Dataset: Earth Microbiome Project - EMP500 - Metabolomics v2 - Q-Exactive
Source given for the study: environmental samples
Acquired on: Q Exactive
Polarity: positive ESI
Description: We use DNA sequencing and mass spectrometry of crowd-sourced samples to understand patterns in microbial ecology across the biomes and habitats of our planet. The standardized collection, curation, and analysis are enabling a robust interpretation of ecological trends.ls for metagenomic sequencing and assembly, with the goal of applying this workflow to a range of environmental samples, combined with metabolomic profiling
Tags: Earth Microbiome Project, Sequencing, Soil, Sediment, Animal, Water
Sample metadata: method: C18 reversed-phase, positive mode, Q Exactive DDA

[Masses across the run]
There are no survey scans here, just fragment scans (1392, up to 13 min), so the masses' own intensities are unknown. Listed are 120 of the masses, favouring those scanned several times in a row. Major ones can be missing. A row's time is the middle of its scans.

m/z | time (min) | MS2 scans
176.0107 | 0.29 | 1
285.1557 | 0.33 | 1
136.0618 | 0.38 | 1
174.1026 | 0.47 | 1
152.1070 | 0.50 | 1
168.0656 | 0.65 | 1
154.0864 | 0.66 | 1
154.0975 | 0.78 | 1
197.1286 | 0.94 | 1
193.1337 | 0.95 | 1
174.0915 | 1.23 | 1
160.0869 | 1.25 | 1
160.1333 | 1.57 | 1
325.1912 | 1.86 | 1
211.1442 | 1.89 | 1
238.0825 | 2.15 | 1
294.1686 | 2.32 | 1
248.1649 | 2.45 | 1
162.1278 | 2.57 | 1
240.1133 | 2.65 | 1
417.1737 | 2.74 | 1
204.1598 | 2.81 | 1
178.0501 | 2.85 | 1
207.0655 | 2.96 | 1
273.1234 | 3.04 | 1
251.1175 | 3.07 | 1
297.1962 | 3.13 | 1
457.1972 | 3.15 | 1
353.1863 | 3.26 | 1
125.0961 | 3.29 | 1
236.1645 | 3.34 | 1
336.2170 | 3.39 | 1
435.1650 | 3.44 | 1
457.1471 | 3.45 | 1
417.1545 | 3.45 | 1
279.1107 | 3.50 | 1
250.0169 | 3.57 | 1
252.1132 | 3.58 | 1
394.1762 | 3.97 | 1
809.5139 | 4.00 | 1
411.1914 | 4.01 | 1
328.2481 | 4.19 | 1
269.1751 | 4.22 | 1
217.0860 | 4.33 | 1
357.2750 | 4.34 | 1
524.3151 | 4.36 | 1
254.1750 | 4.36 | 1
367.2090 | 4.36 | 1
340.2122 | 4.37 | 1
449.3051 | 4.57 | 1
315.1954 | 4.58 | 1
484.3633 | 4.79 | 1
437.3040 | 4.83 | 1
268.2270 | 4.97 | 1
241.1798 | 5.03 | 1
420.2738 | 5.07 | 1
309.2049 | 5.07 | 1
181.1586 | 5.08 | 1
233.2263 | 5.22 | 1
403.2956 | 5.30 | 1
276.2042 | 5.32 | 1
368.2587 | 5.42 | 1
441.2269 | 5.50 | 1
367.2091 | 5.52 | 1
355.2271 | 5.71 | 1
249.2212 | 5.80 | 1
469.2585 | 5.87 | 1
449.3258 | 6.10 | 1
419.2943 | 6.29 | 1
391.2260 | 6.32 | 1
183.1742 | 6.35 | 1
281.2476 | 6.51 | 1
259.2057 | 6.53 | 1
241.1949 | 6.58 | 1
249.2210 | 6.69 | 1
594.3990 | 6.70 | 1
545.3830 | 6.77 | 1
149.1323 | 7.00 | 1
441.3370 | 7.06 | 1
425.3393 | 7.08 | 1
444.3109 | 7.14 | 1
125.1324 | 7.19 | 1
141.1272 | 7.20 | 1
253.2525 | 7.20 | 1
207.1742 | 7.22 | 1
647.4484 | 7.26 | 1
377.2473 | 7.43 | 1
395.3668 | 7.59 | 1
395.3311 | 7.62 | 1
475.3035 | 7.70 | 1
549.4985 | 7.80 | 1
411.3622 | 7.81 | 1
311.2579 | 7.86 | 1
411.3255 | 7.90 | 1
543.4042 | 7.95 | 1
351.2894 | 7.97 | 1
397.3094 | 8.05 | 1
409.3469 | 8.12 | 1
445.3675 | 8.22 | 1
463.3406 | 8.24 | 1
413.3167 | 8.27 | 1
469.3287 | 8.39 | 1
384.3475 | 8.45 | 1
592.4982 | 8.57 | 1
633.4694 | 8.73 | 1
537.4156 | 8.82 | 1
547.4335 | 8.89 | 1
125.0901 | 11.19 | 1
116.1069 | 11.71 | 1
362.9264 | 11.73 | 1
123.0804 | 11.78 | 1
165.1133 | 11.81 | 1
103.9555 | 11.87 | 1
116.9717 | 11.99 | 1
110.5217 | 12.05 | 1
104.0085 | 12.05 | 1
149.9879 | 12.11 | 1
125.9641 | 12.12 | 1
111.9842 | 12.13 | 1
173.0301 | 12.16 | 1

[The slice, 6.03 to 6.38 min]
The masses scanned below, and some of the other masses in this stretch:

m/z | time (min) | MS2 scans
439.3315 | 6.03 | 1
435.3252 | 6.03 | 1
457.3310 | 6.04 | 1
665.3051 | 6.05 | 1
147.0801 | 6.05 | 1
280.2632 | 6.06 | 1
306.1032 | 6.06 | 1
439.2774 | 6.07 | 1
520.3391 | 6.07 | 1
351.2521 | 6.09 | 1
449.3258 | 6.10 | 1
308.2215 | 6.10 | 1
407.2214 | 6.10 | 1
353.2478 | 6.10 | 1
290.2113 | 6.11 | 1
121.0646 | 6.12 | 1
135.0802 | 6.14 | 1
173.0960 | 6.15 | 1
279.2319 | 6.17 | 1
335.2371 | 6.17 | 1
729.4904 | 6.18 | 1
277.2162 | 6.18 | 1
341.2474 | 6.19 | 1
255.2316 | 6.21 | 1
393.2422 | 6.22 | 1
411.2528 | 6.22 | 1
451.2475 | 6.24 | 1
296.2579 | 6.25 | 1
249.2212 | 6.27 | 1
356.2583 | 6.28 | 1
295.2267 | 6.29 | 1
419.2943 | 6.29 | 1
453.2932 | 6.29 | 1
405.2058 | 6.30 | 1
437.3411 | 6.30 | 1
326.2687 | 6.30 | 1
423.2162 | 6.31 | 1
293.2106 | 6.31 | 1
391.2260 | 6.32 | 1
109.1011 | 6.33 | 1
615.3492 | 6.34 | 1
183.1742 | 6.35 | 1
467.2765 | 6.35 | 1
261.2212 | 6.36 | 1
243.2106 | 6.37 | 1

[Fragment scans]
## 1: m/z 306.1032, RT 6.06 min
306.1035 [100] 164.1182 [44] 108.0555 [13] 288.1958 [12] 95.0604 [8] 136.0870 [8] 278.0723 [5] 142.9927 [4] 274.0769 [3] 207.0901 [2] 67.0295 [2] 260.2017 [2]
C11H20N3O3PS, [M+H]+: CCN(CC)c1nc(C)cc(OP(=S)(OC)OC)n1 or an isomer (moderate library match).
Peak assignments: m/z 67.0295 C3H3N2+; m/z 95.0604 C5H7N2+; m/z 108.0555 C5H6N3+; m/z 136.0870 C7H10N3+; m/z 142.9927 C2H8O3PS+; m/z 164.1182 C9H14N3+; m/z 207.0901 C7H16N2O3P+ (C4H5NS lost); m/z 278.0723 C9H17N3O3PS+ (C2H4 lost); m/z 306.1035 C11H21N3O3PS+ precursor

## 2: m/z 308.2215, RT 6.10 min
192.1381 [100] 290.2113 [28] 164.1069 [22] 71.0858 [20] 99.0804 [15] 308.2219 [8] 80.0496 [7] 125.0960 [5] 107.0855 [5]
C18H30NO3+; most likely C18H29NO3 as [M+H]+. No structure assigned.
Peak assignments: m/z 71.0858 C5H11+; m/z 80.0496 C5H6N+; m/z 99.0804 C6H11O+; m/z 107.0855 C8H11+; m/z 125.0960 C8H13O+; m/z 164.1069 C10H14NO+; m/z 192.1381 C12H18NO+; m/z 290.2113 C18H28NO2+ (H2O lost); m/z 308.2219 C18H30NO3+ precursor

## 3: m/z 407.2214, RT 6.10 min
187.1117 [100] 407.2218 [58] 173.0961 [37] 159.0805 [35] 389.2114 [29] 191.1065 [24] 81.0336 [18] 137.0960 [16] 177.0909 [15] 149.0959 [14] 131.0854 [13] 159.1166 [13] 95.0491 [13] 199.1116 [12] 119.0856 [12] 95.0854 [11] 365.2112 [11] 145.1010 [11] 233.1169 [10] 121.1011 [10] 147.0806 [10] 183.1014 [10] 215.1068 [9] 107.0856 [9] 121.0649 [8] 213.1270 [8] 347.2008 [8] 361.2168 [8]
Ion formula C26H31O4+; adduct and structure open.
Peak assignments: m/z 81.0336 C5H5O+; m/z 95.0491 C6H7O+; m/z 95.0854 C7H11+; m/z 107.0856 C8H11+; m/z 119.0856 C9H11+; m/z 121.0649 C8H9O+; m/z 131.0854 C10H11+; m/z 137.0960 C9H13O+; m/z 145.1010 C11H13+; m/z 147.0806 C10H11O+; m/z 149.0959 C10H13O+; m/z 159.0805 C11H11O+; m/z 159.1166 C12H15+; m/z 173.0961 C12H13O+; m/z 177.0909 C11H13O2+; m/z 183.1014 C10H15O3+; m/z 187.1117 C13H15O+; m/z 191.1065 C12H15O2+; m/z 199.1116 C14H15O+; m/z 213.1270 C15H17O+; m/z 215.1068 C14H15O2+; m/z 233.1169 C14H17O3+; m/z 347.2008 C24H27O2+ (C2H4O2 lost); m/z 361.2168 C25H29O2+ (CH2O2 lost); m/z 365.2112 C24H29O3+ (C2H2O lost); m/z 389.2114 C26H29O3+ (H2O lost); m/z 407.2218 C26H31O4+ precursor

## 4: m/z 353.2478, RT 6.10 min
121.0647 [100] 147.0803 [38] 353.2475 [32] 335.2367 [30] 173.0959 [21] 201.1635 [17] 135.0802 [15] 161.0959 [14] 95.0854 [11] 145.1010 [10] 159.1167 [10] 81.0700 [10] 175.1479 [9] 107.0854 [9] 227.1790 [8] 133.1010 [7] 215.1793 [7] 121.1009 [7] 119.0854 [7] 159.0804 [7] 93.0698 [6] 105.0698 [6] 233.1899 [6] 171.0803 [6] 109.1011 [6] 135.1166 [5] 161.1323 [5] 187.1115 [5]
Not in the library, but it fragments like 17alpha-Ethinylestradiol-3-methylether (C#CC1(O)CCC2C3CCc4cc(OC)ccc4C3CCC21C) offset by +42.0470 = +C3H6. (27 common, 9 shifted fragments) So [M+H]+ of C24H32O2. The link is tentative.
Peak assignments: m/z 81.0700 C6H9+; m/z 93.0698 C7H9+; m/z 95.0854 C7H11+; m/z 105.0698 C8H9+; m/z 107.0854 C8H11+; m/z 109.1011 C8H13+; m/z 119.0854 C9H11+; m/z 121.0647 C8H9O+; m/z 133.1010 C10H13+; m/z 135.0802 C9H11O+; m/z 135.1166 C10H15+; m/z 145.1010 C11H13+; m/z 147.0803 C10H11O+; m/z 159.0804 C11H11O+; m/z 159.1167 C12H15+; m/z 161.0959 C11H13O+; m/z 161.1323 C12H17+; m/z 171.0803 C12H11O+; m/z 173.0959 C12H13O+; m/z 175.1479 C13H19+; m/z 187.1115 C13H15O+; m/z 201.1635 C15H21+; m/z 227.1790 C17H23+; m/z 335.2367 C24H31O+ (H2O lost); m/z 353.2475 C24H33O2+ precursor

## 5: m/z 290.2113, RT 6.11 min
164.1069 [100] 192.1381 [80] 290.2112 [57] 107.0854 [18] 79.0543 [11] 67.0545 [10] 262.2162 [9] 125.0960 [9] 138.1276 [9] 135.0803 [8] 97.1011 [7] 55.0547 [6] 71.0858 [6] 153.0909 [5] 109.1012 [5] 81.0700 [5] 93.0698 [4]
Elutes with scan 2, and together they fit one molecule, C18H29NO3, as [M+H]+ there and [M+H-H2O]+ here. That would make the ion C18H28NO2+.
Peak assignments: m/z 55.0547 C4H7+; m/z 67.0545 C5H7+; m/z 71.0858 C5H11+; m/z 79.0543 C6H7+; m/z 81.0700 C6H9+; m/z 93.0698 C7H9+; m/z 97.1011 C7H13+; m/z 107.0854 C8H11+; m/z 109.1012 C8H13+; m/z 125.0960 C8H13O+; m/z 135.0803 C9H11O+; m/z 138.1276 C9H16N+; m/z 153.0909 C9H13O2+; m/z 164.1069 C10H14NO+; m/z 192.1381 C12H18NO+ (C6H10O lost); m/z 262.2162 C17H28NO+ (CO lost); m/z 290.2112 C18H28NO2+ precursor

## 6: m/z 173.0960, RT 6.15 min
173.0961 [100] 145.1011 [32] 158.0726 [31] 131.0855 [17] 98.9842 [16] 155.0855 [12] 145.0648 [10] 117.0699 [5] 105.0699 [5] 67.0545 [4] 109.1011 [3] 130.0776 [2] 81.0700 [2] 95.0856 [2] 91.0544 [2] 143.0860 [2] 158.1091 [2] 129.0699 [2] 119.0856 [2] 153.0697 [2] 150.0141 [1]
Ion formula C12H13O+; adduct and structure open.
Peak assignments: m/z 67.0545 C5H7+; m/z 81.0700 C6H9+ (C6H4O lost); m/z 91.0544 C7H7+ (C5H6O lost); m/z 105.0699 C8H9+ (C4H4O lost); m/z 117.0699 C9H9+ (C3H4O lost); m/z 119.0856 C9H11+ (C3H2O lost); m/z 129.0699 C10H9+ (C2H4O lost); m/z 131.0855 C10H11+ (C2H2O lost); m/z 143.0860 C11H11+ (CH2O lost); m/z 145.0648 C10H9O+ (C2H4 lost); m/z 145.1011 C11H13+ (CO lost); m/z 155.0855 C12H11+ (H2O lost); m/z 158.0726 C11H10O+•; m/z 173.0961 C12H13O+ precursor

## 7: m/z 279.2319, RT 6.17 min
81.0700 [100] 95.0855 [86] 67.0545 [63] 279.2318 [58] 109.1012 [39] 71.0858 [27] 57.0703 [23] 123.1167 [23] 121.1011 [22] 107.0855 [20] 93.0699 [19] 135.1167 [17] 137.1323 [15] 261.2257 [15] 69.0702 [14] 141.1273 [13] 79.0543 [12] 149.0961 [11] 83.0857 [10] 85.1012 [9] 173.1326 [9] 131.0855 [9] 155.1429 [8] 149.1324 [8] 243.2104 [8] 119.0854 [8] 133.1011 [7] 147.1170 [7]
Ion formula C18H31O2+; adduct and structure open.
Peak assignments: m/z 57.0703 C4H9+; m/z 67.0545 C5H7+; m/z 69.0702 C5H9+; m/z 71.0858 C5H11+; m/z 79.0543 C6H7+; m/z 81.0700 C6H9+; m/z 83.0857 C6H11+; m/z 85.1012 C6H13+; m/z 93.0699 C7H9+; m/z 95.0855 C7H11+; m/z 107.0855 C8H11+; m/z 109.1012 C8H13+; m/z 119.0854 C9H11+; m/z 123.1167 C9H15+; m/z 131.0855 C10H11+; m/z 133.1011 C10H13+; m/z 135.1167 C10H15+; m/z 137.1323 C10H17+; m/z 141.1273 C9H17O+; m/z 147.1170 C11H15+; m/z 149.0961 C10H13O+; m/z 149.1324 C11H17+; m/z 155.1429 C10H19O+; m/z 243.2104 C18H27+ (2 H2O lost); m/z 279.2318 C18H31O2+ precursor

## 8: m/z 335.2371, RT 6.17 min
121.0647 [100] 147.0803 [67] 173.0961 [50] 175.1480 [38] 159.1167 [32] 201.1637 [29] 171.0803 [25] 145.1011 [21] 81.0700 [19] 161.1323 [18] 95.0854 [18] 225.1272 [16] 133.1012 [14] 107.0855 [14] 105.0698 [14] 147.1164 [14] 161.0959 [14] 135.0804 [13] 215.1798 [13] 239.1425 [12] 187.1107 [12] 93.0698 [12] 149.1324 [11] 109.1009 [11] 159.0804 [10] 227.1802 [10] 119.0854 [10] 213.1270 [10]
Elutes with scan 4, and the two masses fit one molecule, C24H32O2, as [M+H]+ there and [M+H-H2O]+ here. The ion is then C24H31O+.
Peak assignments: m/z 81.0700 C6H9+; m/z 93.0698 C7H9+; m/z 95.0854 C7H11+; m/z 105.0698 C8H9+; m/z 107.0855 C8H11+; m/z 109.1009 C8H13+; m/z 119.0854 C9H11+; m/z 121.0647 C8H9O+; m/z 133.1012 C10H13+; m/z 135.0804 C9H11O+; m/z 145.1011 C11H13+; m/z 147.0803 C10H11O+; m/z 147.1164 C11H15+; m/z 149.1324 C11H17+; m/z 159.0804 C11H11O+; m/z 159.1167 C12H15+; m/z 161.0959 C11H13O+; m/z 161.1323 C12H17+; m/z 171.0803 C12H11O+; m/z 173.0961 C12H13O+; m/z 175.1480 C13H19+; m/z 201.1637 C15H21+; m/z 213.1270 C15H17O+; m/z 215.1798 C16H23+; m/z 225.1272 C16H17O+; m/z 227.1802 C17H23+; m/z 239.1425 C17H19O+ (C7H12 lost)

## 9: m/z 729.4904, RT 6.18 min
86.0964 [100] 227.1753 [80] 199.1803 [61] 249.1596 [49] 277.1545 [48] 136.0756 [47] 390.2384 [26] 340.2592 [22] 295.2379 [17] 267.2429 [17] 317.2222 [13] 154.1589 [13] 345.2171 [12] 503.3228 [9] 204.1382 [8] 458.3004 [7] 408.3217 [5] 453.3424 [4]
C39H65N6O7+; most likely C39H64N6O7 as [M+H]+. No structure assigned. Class: Carboxylic acids and derivatives.
Peak assignments: m/z 86.0964 C5H12N+; m/z 136.0756 C8H10NO+; m/z 154.1589 C10H20N+; m/z 199.1803 C11H23N2O+; m/z 204.1382 C13H18NO+; m/z 227.1753 C12H23N2O2+; m/z 249.1596 C14H21N2O2+; m/z 267.2429 C16H31N2O+; m/z 277.1545 C15H21N2O3+; m/z 295.2379 C17H31N2O2+; m/z 317.2222 C19H29N2O2+; m/z 340.2592 C18H34N3O3+; m/z 345.2171 C20H29N2O3+; m/z 390.2384 C21H32N3O4+; m/z 408.3217 C23H42N3O3+; m/z 453.3424 C24H45N4O4+; m/z 458.3004 C26H40N3O4+; m/z 503.3228 C27H43N4O5+

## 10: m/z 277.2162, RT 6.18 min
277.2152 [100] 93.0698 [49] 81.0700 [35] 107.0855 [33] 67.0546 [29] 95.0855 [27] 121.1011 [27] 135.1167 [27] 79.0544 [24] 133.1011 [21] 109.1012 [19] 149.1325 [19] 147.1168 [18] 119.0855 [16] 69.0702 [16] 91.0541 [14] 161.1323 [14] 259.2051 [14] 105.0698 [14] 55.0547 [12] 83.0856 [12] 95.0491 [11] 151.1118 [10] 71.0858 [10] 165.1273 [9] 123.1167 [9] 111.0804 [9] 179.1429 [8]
Ion formula C18H29O2+; adduct and structure open.
Peak assignments: m/z 55.0547 C4H7+; m/z 67.0546 C5H7+; m/z 69.0702 C5H9+; m/z 71.0858 C5H11+; m/z 79.0544 C6H7+; m/z 81.0700 C6H9+; m/z 83.0856 C6H11+; m/z 91.0541 C7H7+; m/z 93.0698 C7H9+; m/z 95.0491 C6H7O+; m/z 95.0855 C7H11+; m/z 105.0698 C8H9+; m/z 107.0855 C8H11+; m/z 109.1012 C8H13+; m/z 111.0804 C7H11O+; m/z 119.0855 C9H11+; m/z 123.1167 C9H15+; m/z 133.1011 C10H13+; m/z 135.1167 C10H15+; m/z 147.1168 C11H15+; m/z 149.1325 C11H17+; m/z 151.1118 C10H15O+; m/z 161.1323 C12H17+; m/z 165.1273 C11H17O+; m/z 179.1429 C12H19O+ (C6H10O lost); m/z 259.2051 C18H27O+ (H2O lost); m/z 277.2152 C18H29O2+ precursor

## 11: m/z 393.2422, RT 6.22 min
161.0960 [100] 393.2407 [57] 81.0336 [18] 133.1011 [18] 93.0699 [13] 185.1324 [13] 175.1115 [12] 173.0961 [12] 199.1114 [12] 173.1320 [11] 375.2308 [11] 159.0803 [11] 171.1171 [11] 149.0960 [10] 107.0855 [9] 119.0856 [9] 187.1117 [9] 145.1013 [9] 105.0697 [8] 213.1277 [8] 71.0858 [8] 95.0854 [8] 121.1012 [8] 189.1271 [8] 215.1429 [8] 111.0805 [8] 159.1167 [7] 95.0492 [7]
Ion formula C26H33O3+; adduct and structure open.
Peak assignments: m/z 71.0858 C5H11+; m/z 81.0336 C5H5O+; m/z 93.0699 C7H9+; m/z 95.0492 C6H7O+; m/z 95.0854 C7H11+; m/z 105.0697 C8H9+; m/z 107.0855 C8H11+; m/z 111.0805 C7H11O+; m/z 119.0856 C9H11+; m/z 133.1011 C10H13+; m/z 145.1013 C11H13+; m/z 149.0960 C10H13O+; m/z 159.0803 C11H11O+; m/z 159.1167 C12H15+; m/z 161.0960 C11H13O+; m/z 171.1171 C13H15+; m/z 173.0961 C12H13O+; m/z 173.1320 C13H17+; m/z 175.1115 C12H15O+; m/z 185.1324 C14H17+; m/z 187.1117 C13H15O+; m/z 189.1271 C13H17O+; m/z 199.1114 C14H15O+; m/z 213.1277 C15H17O+; m/z 215.1429 C15H19O+; m/z 375.2308 C26H31O2+ (H2O lost); m/z 393.2407 C26H33O3+ precursor

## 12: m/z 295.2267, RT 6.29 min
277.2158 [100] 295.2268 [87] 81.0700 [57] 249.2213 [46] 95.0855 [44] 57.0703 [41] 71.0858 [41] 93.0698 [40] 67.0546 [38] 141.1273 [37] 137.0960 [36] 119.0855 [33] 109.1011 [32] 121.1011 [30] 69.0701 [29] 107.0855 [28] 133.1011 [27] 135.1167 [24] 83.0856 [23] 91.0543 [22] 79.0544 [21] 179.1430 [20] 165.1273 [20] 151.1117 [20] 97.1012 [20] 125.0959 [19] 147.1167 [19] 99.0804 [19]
Ion formula C18H31O3+; adduct and structure open.
Peak assignments: m/z 57.0703 C4H9+; m/z 67.0546 C5H7+; m/z 69.0701 C5H9+; m/z 71.0858 C5H11+; m/z 79.0544 C6H7+; m/z 81.0700 C6H9+; m/z 83.0856 C6H11+; m/z 91.0543 C7H7+; m/z 93.0698 C7H9+; m/z 95.0855 C7H11+; m/z 97.1012 C7H13+; m/z 99.0804 C6H11O+; m/z 107.0855 C8H11+; m/z 109.1011 C8H13+; m/z 119.0855 C9H11+; m/z 125.0959 C8H13O+; m/z 133.1011 C10H13+; m/z 135.1167 C10H15+; m/z 137.0960 C9H13O+; m/z 141.1273 C9H17O+; m/z 147.1167 C11H15+; m/z 151.1117 C10H15O+; m/z 165.1273 C11H17O+; m/z 179.1430 C12H19O+; m/z 249.2213 C17H29O+ (CH2O2 lost); m/z 277.2158 C18H29O2+ (H2O lost); m/z 295.2268 C18H31O3+ precursor

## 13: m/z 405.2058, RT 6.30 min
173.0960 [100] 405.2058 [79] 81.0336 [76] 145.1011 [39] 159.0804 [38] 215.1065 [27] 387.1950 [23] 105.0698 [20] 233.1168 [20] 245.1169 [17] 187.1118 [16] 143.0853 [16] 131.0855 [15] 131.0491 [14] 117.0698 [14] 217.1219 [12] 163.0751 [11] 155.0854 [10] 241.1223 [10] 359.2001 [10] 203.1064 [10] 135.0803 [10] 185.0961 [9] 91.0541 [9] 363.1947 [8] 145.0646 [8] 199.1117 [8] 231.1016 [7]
Ion formula C26H29O4+; adduct and structure open.
Peak assignments: m/z 81.0336 C5H5O+; m/z 91.0541 C7H7+; m/z 105.0698 C8H9+; m/z 117.0698 C9H9+; m/z 131.0491 C9H7O+; m/z 131.0855 C10H11+; m/z 135.0803 C9H11O+; m/z 143.0853 C11H11+; m/z 145.0646 C10H9O+; m/z 145.1011 C11H13+; m/z 155.0854 C12H11+; m/z 159.0804 C11H11O+; m/z 163.0751 C10H11O2+; m/z 173.0960 C12H13O+; m/z 185.0961 C13H13O+; m/z 187.1118 C13H15O+; m/z 199.1117 C14H15O+; m/z 203.1064 C13H15O2+; m/z 215.1065 C14H15O2+; m/z 217.1219 C14H17O2+; m/z 231.1016 C14H15O3+; m/z 233.1168 C14H17O3+; m/z 241.1223 C16H17O2+; m/z 245.1169 C15H17O3+; m/z 359.2001 C25H27O2+ (CH2O2 lost); m/z 363.1947 C24H27O3+ (C2H2O lost); m/z 387.1950 C26H27O3+ (H2O lost); m/z 405.2058 C26H29O4+ precursor

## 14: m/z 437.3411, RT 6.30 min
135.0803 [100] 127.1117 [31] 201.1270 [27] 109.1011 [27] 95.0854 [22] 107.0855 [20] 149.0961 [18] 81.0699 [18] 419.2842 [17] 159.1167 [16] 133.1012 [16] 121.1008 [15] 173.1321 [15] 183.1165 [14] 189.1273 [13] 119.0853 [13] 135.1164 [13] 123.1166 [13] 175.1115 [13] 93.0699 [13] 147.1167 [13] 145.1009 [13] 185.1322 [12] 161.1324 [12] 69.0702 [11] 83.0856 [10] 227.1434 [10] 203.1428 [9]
Ion formula C30H45O2+; adduct and structure open.
Peak assignments: m/z 69.0702 C5H9+; m/z 81.0699 C6H9+; m/z 83.0856 C6H11+; m/z 93.0699 C7H9+; m/z 95.0854 C7H11+; m/z 107.0855 C8H11+; m/z 109.1011 C8H13+; m/z 119.0853 C9H11+; m/z 123.1166 C9H15+; m/z 127.1117 C8H15O+; m/z 133.1012 C10H13+; m/z 135.0803 C9H11O+; m/z 135.1164 C10H15+; m/z 145.1009 C11H13+; m/z 147.1167 C11H15+; m/z 149.0961 C10H13O+; m/z 159.1167 C12H15+; m/z 161.1324 C12H17+; m/z 173.1321 C13H17+; m/z 175.1115 C12H15O+; m/z 183.1165 C14H15+; m/z 185.1322 C14H17+; m/z 189.1273 C13H17O+; m/z 201.1270 C14H17O+; m/z 203.1428 C14H19O+; m/z 227.1434 C16H19O+

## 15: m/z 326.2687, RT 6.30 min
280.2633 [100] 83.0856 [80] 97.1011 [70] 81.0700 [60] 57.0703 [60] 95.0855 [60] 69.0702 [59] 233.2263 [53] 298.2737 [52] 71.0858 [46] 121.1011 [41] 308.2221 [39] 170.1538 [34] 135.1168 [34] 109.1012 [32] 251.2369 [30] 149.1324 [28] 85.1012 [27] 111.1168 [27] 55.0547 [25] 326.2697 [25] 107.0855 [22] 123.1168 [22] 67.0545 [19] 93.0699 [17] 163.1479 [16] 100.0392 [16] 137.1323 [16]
Ion formula C19H36NO3+; adduct and structure open.
Peak assignments: m/z 55.0547 C4H7+; m/z 57.0703 C4H9+; m/z 67.0545 C5H7+; m/z 69.0702 C5H9+; m/z 71.0858 C5H11+; m/z 81.0700 C6H9+; m/z 83.0856 C6H11+; m/z 85.1012 C6H13+; m/z 93.0699 C7H9+; m/z 95.0855 C7H11+; m/z 97.1011 C7H13+; m/z 100.0392 C4H6NO2+; m/z 107.0855 C8H11+; m/z 109.1012 C8H13+; m/z 111.1168 C8H15+; m/z 123.1168 C9H15+; m/z 135.1168 C10H15+; m/z 137.1323 C10H17+; m/z 149.1324 C11H17+; m/z 163.1479 C12H19+; m/z 170.1538 C10H20NO+; m/z 233.2263 C17H29+ (C2H7NO3 lost); m/z 251.2369 C17H31O+ (C2H5NO2 lost); m/z 280.2633 C18H34NO+ (CH2O2 lost); m/z 298.2737 C18H36NO2+ (CO lost); m/z 326.2697 C19H36NO3+ precursor

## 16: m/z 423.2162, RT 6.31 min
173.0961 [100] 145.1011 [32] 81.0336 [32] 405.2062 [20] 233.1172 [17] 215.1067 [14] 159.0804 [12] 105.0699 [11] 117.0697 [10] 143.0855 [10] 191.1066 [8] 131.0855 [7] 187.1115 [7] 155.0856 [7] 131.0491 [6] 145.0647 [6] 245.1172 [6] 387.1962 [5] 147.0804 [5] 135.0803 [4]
C26H31O5+; most likely C26H30O5 as [M+H]+. No structure assigned.
Peak assignments: m/z 81.0336 C5H5O+; m/z 105.0699 C8H9+; m/z 117.0697 C9H9+; m/z 131.0491 C9H7O+; m/z 131.0855 C10H11+; m/z 135.0803 C9H11O+; m/z 143.0855 C11H11+; m/z 145.0647 C10H9O+; m/z 145.1011 C11H13+; m/z 147.0804 C10H11O+; m/z 155.0856 C12H11+; m/z 159.0804 C11H11O+; m/z 173.0961 C12H13O+; m/z 187.1115 C13H15O+; m/z 191.1066 C12H15O2+; m/z 215.1067 C14H15O2+; m/z 233.1172 C14H17O3+; m/z 245.1172 C15H17O3+; m/z 387.1962 C26H27O3+ (2 H2O lost); m/z 405.2062 C26H29O4+ (H2O lost)
Candidates for C26H30O5 [M+H]+, with the chance of each: 0.44 Cedrelone, CC1(C)C(=O)C=CC2(C)C1=C(O)C(=O)C1(C)C2CCC2(C)C(c3ccoc3)CC3OC321; 0.56 none of these

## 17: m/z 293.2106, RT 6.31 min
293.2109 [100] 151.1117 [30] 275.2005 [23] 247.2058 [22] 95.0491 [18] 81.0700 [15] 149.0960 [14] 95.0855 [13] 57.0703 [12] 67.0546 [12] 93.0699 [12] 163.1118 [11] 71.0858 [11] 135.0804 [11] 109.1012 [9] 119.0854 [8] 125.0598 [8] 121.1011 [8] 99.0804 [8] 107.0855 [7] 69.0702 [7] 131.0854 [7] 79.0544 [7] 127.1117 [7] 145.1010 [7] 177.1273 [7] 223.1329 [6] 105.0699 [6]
Ion formula C18H29O3+; adduct and structure open.
Peak assignments: m/z 57.0703 C4H9+; m/z 67.0546 C5H7+; m/z 69.0702 C5H9+; m/z 71.0858 C5H11+; m/z 79.0544 C6H7+; m/z 81.0700 C6H9+; m/z 93.0699 C7H9+; m/z 95.0491 C6H7O+; m/z 95.0855 C7H11+; m/z 99.0804 C6H11O+; m/z 105.0699 C8H9+; m/z 107.0855 C8H11+; m/z 109.1012 C8H13+; m/z 119.0854 C9H11+; m/z 125.0598 C7H9O2+; m/z 127.1117 C8H15O+; m/z 131.0854 C10H11+; m/z 135.0804 C9H11O+; m/z 145.1010 C11H13+; m/z 149.0960 C10H13O+; m/z 151.1117 C10H15O+; m/z 163.1118 C11H15O+; m/z 177.1273 C12H17O+; m/z 223.1329 C13H19O3+ (C5H10 lost); m/z 247.2058 C17H27O+ (CH2O2 lost); m/z 275.2005 C18H27O2+ (H2O lost); m/z 293.2109 C18H29O3+ precursor

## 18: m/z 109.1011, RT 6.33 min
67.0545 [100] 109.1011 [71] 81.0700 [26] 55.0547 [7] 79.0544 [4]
Ion formula C8H13+; adduct and structure open.
Peak assignments: m/z 55.0547 C4H7+ (C4H6 lost); m/z 67.0545 C5H7+ (C3H6 lost); m/z 79.0544 C6H7+ (C2H6 lost); m/z 81.0700 C6H9+ (C2H4 lost); m/z 109.1011 C8H13+ precursor

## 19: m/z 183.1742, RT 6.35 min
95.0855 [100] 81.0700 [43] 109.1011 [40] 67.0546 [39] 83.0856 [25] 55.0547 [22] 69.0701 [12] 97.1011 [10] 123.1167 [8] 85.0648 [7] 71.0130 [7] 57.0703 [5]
C12H23O+; most likely C12H22O as [M+H]+. No structure assigned.
Peak assignments: m/z 55.0547 C4H7+; m/z 57.0703 C4H9+; m/z 67.0546 C5H7+; m/z 69.0701 C5H9+; m/z 81.0700 C6H9+; m/z 83.0856 C6H11+; m/z 85.0648 C5H9O+ (C7H14 lost); m/z 95.0855 C7H11+ (C5H12O lost); m/z 97.1011 C7H13+ (C5H10O lost); m/z 109.1011 C8H13+ (C4H10O lost); m/z 123.1167 C9H15+ (C3H8O lost)

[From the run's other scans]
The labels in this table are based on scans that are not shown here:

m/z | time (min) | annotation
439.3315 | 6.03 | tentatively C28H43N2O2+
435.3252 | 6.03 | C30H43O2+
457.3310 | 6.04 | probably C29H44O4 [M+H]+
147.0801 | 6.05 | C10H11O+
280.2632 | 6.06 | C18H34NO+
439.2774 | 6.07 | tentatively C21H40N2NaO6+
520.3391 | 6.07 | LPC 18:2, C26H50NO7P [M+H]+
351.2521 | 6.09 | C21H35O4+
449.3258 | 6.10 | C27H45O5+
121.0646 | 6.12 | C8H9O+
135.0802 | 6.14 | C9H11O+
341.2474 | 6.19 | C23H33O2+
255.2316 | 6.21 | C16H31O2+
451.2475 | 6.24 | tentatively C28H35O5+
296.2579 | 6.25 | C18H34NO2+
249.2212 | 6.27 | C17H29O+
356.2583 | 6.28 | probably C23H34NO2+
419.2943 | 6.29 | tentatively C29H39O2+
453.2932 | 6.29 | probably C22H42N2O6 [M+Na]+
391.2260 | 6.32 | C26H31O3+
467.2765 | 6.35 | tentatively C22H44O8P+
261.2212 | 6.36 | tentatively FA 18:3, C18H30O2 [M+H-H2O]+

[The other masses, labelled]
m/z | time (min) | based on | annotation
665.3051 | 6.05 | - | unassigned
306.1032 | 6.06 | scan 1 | tentatively CCN(CC)c1nc(C)cc(OP(=S)(OC)OC)n1 or an isomer, C11H20N3O3PS [M+H]+
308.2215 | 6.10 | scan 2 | probably C18H29NO3 [M+H]+
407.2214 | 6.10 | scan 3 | C26H31O4+
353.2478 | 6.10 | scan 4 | probably C24H32O2 [M+H]+
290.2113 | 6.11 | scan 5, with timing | probably [M+H-H2O]+ of the molecule that gives 308.2215 (C18H29NO3)
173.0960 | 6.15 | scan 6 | C12H13O+
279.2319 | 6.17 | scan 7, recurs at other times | C18H31O2+ (perhaps background, or a peak's tail)
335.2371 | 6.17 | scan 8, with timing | probably [M+H-H2O]+ of the molecule that gives 353.2478 (C24H32O2)
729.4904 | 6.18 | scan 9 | probably C39H64N6O7 [M+H]+
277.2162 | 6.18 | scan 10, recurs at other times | C18H29O2+ (perhaps background, or a peak's tail)
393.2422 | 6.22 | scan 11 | C26H33O3+
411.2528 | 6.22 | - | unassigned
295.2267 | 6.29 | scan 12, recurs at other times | C18H31O3+ (perhaps background, or a peak's tail)
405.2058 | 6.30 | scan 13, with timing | probably [M+H-H2O]+ of the molecule that gives 423.2162 (C26H30O5)
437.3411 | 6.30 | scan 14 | C30H45O2+
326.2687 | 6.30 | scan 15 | C19H36NO3+
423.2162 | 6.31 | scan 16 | probably C26H30O5 [M+H]+
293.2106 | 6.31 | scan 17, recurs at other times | C18H29O3+ (perhaps background, or a peak's tail)
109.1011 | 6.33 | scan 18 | C8H13+
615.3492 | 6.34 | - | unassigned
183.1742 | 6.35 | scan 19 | probably C12H22O [M+H]+
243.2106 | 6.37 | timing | probably [M+H-2H2O]+ of the molecule that gives 261.2212 (tentatively FA 18:3)

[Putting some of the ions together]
- At 6.10 min, 2 masses probably come from one molecule, C18H29NO3: 308.2215 [M+H]+ and 290.2113 [M+H-H2O]+.
- At 6.10 min, 2 masses probably come from one molecule, C24H32O2: 353.2478 [M+H]+ and 335.2371 [M+H-H2O]+.
- At 6.31 min, 2 masses probably come from one molecule, C26H30O5: 423.2162 [M+H]+ and 405.2058 [M+H-H2O]+.
- At 6.36 min, 2 masses probably come from one molecule, tentatively FA 18:3 (C18H30O2): 261.2212 [M+H-H2O]+ and 243.2106 [M+H-2H2O]+.